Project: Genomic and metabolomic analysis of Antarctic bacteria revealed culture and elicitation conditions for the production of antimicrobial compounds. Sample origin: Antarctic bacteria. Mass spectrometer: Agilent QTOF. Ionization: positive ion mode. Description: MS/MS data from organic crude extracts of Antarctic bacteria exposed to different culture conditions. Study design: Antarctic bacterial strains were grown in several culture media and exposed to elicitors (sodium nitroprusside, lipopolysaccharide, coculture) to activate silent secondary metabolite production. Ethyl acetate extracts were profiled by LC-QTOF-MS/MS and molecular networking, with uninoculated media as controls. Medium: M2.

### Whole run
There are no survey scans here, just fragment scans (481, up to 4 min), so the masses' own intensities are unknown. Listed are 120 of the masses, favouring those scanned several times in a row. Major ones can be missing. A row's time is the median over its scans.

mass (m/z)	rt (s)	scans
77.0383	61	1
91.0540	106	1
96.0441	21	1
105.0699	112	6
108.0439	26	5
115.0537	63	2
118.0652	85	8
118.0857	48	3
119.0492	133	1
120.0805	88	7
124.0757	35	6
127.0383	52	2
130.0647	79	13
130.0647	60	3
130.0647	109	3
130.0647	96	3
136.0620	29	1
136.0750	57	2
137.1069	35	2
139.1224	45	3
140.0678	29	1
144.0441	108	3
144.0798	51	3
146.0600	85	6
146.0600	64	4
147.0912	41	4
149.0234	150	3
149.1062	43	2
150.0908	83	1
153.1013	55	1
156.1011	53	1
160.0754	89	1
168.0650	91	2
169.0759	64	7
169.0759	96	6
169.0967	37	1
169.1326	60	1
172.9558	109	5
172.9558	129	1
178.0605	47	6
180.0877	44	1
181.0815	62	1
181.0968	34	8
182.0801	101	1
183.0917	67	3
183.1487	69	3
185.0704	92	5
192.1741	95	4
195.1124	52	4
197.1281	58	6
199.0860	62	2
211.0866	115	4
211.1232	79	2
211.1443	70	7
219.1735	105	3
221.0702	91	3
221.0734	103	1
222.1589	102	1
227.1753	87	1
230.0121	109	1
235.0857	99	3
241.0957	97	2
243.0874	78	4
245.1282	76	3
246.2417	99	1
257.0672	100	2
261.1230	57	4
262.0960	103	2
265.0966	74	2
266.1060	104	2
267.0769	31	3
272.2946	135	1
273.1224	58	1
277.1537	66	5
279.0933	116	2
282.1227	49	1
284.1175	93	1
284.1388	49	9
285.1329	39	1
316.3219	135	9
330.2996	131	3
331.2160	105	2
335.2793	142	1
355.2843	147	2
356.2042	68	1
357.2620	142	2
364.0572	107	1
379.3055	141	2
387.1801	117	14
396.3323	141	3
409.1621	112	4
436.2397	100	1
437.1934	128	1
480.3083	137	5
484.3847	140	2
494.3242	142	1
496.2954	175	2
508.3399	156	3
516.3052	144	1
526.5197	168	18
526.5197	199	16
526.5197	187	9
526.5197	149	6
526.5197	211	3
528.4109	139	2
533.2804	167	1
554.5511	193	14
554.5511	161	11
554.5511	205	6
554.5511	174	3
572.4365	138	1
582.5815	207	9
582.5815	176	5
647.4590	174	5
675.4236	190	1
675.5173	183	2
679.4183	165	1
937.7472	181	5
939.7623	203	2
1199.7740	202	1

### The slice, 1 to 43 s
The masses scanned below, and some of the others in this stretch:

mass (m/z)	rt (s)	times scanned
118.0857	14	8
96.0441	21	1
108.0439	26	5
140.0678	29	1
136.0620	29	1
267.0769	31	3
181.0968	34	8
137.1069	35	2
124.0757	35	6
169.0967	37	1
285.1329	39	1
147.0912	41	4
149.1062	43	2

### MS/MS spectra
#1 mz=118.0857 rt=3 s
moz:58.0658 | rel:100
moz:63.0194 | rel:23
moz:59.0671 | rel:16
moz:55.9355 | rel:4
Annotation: Ion formula C5H12NO2+; adduct and structure open.
Peak assignments: 58.0658: C3H8N+

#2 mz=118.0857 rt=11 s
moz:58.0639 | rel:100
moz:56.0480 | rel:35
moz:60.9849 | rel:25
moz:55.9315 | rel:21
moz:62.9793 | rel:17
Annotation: Ion formula C5H12NO2+; adduct and structure open.
Peak assignments: 56.0480: C3H6N+; 58.0639: C3H8N+

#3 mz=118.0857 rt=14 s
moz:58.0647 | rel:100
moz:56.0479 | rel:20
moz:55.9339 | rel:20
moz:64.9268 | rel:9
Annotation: Ion formula C5H12NO2+; adduct and structure open.
Peak assignments: 56.0479: C3H6N+; 58.0647: C3H8N+

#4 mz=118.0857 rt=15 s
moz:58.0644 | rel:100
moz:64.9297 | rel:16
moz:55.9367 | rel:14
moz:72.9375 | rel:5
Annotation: Ion formula C5H12NO2+; adduct and structure open.
Peak assignments: 58.0644: C3H8N+

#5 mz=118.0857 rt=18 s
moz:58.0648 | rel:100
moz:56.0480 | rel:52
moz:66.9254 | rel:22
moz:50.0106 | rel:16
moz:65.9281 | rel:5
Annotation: Ion formula C5H12NO2+; adduct and structure open.
Peak assignments: 56.0480: C3H6N+; 58.0648: C3H8N+

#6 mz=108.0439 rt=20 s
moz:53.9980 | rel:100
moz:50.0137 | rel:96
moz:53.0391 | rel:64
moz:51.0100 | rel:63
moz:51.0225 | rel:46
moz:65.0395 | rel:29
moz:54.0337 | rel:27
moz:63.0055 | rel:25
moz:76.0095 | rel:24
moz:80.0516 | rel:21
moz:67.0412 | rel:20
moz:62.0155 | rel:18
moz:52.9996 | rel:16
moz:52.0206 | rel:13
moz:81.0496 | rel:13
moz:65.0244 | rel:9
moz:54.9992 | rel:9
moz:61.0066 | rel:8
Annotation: Ion formula C6H6NO+; adduct and structure open.
Peak assignments: 51.0225: C4H3+; 53.0391: C4H5+; 53.9980: C2NO+; 54.0337: C3H4N+; 65.0395: C5H5+

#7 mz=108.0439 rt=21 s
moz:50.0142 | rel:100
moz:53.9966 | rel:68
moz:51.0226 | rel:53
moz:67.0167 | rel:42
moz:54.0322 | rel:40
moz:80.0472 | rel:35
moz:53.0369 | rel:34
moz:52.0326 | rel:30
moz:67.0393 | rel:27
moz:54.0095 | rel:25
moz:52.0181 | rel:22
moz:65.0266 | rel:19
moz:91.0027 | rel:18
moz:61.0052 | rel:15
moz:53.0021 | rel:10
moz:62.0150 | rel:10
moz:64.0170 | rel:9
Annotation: Ion formula C6H6NO+; adduct and structure open.
Peak assignments: 51.0226: C4H3+; 53.0021: C3HO+; 53.0369: C4H5+; 53.9966: C2NO+; 54.0322: C3H4N+; 64.0170: C4H2N+; 67.0167: C4H3O+

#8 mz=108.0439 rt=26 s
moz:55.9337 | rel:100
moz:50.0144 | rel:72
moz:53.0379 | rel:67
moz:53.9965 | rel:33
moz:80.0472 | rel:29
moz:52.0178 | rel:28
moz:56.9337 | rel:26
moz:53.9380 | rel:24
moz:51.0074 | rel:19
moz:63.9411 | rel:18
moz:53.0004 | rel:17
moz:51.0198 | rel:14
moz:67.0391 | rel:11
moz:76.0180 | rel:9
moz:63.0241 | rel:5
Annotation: Ion formula C6H6NO+; adduct and structure open. A better scan would help confirm this.

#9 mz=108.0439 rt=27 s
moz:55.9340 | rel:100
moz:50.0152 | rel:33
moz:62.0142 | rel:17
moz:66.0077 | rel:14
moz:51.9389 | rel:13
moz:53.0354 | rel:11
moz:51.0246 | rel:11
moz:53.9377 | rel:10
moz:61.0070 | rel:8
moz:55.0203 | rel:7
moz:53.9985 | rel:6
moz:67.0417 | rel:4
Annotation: Ion formula C6H6NO+; adduct and structure open. A better scan would help confirm this. Some main peaks are unassigned, so the spectrum may be mixed.

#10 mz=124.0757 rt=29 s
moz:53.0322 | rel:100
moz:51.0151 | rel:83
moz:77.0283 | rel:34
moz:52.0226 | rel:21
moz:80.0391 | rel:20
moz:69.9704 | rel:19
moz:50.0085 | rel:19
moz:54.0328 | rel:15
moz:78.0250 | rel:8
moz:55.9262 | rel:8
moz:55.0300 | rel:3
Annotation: Ion formula C7H10NO+; adduct and structure open. Some main peaks are unassigned, so the spectrum may be mixed.

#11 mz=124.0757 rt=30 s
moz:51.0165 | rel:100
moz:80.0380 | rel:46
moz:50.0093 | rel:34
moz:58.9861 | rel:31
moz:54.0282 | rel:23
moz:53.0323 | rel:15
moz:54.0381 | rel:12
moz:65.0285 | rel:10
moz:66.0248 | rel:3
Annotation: Ion formula C7H10NO+; adduct and structure open. A better scan would help confirm this. Some main peaks are unassigned, so the spectrum may be mixed.

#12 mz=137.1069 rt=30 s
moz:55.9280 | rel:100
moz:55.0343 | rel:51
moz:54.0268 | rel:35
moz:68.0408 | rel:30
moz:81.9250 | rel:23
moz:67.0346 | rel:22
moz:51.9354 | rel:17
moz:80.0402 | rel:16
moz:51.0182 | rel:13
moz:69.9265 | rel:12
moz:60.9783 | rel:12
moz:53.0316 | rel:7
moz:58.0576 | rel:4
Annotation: Best ion formula, uncertain: C8H13N2+. A better scan would help confirm this. Some main peaks are unassigned, so the spectrum may be mixed.

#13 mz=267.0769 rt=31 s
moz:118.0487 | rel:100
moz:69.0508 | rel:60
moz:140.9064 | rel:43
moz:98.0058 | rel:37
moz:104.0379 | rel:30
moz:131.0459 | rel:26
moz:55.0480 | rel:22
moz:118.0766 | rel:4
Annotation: Best ion formula, uncertain: C15H11N2O3+. A better scan would help confirm this. Some main peaks are unassigned, so the spectrum may be mixed.

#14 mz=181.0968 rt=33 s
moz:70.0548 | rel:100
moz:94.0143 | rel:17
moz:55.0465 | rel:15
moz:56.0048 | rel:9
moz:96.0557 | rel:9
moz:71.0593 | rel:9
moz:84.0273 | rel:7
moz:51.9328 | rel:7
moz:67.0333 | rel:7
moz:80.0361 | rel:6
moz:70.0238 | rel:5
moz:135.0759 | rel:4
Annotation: Best ion formula, uncertain: C9H13N2O2+. A better scan would help confirm this. Some main peaks are unassigned, so the spectrum may be mixed.

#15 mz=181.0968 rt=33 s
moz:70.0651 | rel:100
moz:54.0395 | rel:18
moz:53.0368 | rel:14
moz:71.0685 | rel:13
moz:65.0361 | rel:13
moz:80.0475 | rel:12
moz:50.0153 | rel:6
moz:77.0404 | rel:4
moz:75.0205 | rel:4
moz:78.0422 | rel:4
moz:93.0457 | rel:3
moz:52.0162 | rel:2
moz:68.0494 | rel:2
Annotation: Ion formula C9H13N2O2+; adduct and structure open.
Peak assignments: 53.0368: C4H5+; 70.0651: C4H8N+

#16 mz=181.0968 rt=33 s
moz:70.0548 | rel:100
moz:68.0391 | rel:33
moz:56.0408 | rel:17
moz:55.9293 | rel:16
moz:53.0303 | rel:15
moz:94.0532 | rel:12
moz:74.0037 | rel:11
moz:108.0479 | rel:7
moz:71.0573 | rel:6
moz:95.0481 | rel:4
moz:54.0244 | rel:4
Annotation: Best ion formula, uncertain: C9H13N2O2+. A better scan would help confirm this. Some main peaks are unassigned, so the spectrum may be mixed.

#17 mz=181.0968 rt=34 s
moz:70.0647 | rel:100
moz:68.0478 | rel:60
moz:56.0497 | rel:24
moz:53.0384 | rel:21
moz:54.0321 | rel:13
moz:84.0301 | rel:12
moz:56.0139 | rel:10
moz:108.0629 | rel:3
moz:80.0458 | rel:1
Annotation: Ion formula C9H13N2O2+; adduct and structure open.
Peak assignments: 53.0384: C4H5+; 54.0321: C3H4N+; 56.0139: C2H2NO+; 56.0497: C3H6N+; 68.0478: C4H6N+; 70.0647: C4H8N+

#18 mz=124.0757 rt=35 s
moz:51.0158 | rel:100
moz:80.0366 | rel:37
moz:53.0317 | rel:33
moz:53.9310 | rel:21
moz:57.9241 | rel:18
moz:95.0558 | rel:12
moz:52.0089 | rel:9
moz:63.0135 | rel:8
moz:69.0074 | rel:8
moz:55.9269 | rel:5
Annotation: Ion formula C7H10NO+; adduct and structure open. Some main peaks are unassigned, so the spectrum may be mixed.

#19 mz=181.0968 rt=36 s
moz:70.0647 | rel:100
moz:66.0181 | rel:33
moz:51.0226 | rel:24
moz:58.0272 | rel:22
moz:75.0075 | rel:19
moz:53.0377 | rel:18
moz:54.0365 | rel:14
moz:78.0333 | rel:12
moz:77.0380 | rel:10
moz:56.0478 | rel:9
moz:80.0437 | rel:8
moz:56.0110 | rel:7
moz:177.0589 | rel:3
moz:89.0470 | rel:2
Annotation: Best ion formula, uncertain: C9H13N2O2+.
Peak assignments: 51.0226: C4H3+; 53.0377: C4H5+; 56.0478: C3H6N+; 58.0272: C2H4NO+; 70.0647: C4H8N+; 77.0380: C6H5+; 78.0333: C5H4N+

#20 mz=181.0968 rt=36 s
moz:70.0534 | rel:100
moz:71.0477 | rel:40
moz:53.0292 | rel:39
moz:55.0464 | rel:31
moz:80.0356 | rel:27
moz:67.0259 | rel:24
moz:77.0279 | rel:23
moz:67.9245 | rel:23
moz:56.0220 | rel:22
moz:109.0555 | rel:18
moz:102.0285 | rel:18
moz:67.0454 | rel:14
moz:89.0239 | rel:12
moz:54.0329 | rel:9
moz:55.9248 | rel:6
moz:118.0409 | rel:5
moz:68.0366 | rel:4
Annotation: Best ion formula, uncertain: C9H13N2O2+. A better scan would help confirm this. Some main peaks are unassigned, so the spectrum may be mixed.

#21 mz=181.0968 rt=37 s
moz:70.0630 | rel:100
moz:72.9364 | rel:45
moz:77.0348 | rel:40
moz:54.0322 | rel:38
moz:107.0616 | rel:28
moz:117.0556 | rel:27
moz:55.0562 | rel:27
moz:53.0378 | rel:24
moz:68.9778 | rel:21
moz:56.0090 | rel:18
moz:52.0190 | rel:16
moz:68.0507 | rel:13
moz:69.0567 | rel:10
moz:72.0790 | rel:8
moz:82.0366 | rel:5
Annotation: Best ion formula, uncertain: C9H13N2O2+. Some main peaks are unassigned, so the spectrum may be mixed.

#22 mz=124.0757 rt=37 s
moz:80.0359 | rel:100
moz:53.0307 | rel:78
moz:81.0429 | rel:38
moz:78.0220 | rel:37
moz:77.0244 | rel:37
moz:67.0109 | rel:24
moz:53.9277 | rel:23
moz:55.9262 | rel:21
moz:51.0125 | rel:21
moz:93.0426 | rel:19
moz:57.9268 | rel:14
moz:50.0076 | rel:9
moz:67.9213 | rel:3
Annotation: Ion formula C7H10NO+; adduct and structure open. A better scan would help confirm this. Some main peaks are unassigned, so the spectrum may be mixed.

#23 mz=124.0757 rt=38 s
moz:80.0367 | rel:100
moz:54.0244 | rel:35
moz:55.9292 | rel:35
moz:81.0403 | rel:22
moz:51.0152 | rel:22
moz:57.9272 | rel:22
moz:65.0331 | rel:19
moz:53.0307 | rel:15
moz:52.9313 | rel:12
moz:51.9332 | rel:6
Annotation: Ion formula C7H10NO+; adduct and structure open. A better scan would help confirm this. Some main peaks are unassigned, so the spectrum may be mixed.

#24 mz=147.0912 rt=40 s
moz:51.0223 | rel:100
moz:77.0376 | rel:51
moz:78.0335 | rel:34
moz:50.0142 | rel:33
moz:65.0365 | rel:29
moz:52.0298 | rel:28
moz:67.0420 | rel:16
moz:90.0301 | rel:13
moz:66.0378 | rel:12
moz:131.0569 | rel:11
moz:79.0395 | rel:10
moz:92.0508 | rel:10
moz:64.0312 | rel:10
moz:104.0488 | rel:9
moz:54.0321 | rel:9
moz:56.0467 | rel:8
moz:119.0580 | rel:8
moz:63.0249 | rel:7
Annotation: Tentatively Dimethylbenzimidazole, Cc1cc2nc[nH]c2cc1C (C9H10N2, [M+H]+).
Peak assignments: 51.0223: C4H3+; 54.0321: C3H4N+; 77.0376: C6H5+; 78.0335: C5H4N+; 92.0508: C6H6N+; 104.0488: C7H6N+
Ranked candidates for C9H10N2 [M+H]+: Dimethylbenzimidazole, Cc1cc2nc[nH]c2cc1C, p=68%; not listed, p=32%

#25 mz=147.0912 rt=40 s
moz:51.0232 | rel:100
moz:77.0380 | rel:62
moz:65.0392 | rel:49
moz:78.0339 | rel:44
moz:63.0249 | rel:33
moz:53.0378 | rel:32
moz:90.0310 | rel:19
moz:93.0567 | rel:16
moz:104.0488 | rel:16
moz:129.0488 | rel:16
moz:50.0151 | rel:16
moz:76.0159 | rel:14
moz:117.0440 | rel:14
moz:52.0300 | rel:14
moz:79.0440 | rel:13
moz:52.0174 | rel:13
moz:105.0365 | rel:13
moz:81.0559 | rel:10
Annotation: C9H11N2+; most likely C9H10N2 as [M+H]+. No structure assigned.
Peak assignments: 51.0232: C4H3+; 52.0174: C3H2N+; 53.0378: C4H5+; 65.0392: C5H5+; 77.0380: C6H5+; 78.0339: C5H4N+; 104.0488: C7H6N+; 117.0440: C7H5N2+
Ranked candidates for C9H10N2 [M+H]+: Dimethylbenzimidazole, Cc1cc2nc[nH]c2cc1C, p=26%; 2,6-dimethyl-1H-benzimidazole, Cc1ccc2nc(C)[nH]c2c1, p=16%; 2-Phenyl-2-imidazoline, c1ccc(C2=NCCN2)cc1, p=9%; not listed, p=49%

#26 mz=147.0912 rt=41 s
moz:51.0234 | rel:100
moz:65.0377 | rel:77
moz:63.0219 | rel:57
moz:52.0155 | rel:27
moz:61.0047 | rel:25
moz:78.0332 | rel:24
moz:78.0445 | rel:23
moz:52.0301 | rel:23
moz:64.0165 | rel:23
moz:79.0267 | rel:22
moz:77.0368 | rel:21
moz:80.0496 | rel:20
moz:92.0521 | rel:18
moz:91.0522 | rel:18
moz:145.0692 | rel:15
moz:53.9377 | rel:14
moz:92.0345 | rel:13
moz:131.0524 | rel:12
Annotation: C9H11N2+; most likely C9H10N2 as [M+H]+. No structure assigned.
Peak assignments: 51.0234: C4H3+; 63.0219: C5H3+; 64.0165: C4H2N+; 65.0377: C5H5+; 77.0368: C6H5+; 78.0332: C5H4N+; 80.0496: C5H6N+
Ranked candidates for C9H10N2 [M+H]+: Myosmine, c1cncc(C2=NCCC2)c1, p=35%; 2-phenyl-2,3-dihydro-1H-imidazole, C1=CNC(c2ccccc2)N1, p=4%; not listed, p=61%

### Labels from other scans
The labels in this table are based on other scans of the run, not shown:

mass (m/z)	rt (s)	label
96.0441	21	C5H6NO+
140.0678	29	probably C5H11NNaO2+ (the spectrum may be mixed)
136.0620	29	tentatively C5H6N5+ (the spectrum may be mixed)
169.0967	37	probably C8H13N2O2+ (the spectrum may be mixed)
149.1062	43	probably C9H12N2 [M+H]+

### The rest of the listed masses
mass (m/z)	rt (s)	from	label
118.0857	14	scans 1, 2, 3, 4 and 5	C5H12NO2+
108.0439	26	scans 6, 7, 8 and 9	C6H6NO+
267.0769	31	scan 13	tentatively C15H11N2O3+ (the spectrum may be mixed)
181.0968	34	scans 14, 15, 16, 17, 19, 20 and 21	tentatively C9H13N2O2+ (the spectrum may be mixed)
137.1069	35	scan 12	tentatively C8H13N2+ (the spectrum may be mixed)
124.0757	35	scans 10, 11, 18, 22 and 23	probably C7H10NO+ (the spectrum may be mixed)
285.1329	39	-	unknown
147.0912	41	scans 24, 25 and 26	tentatively Dimethylbenzimidazole, C9H10N2 [M+H]+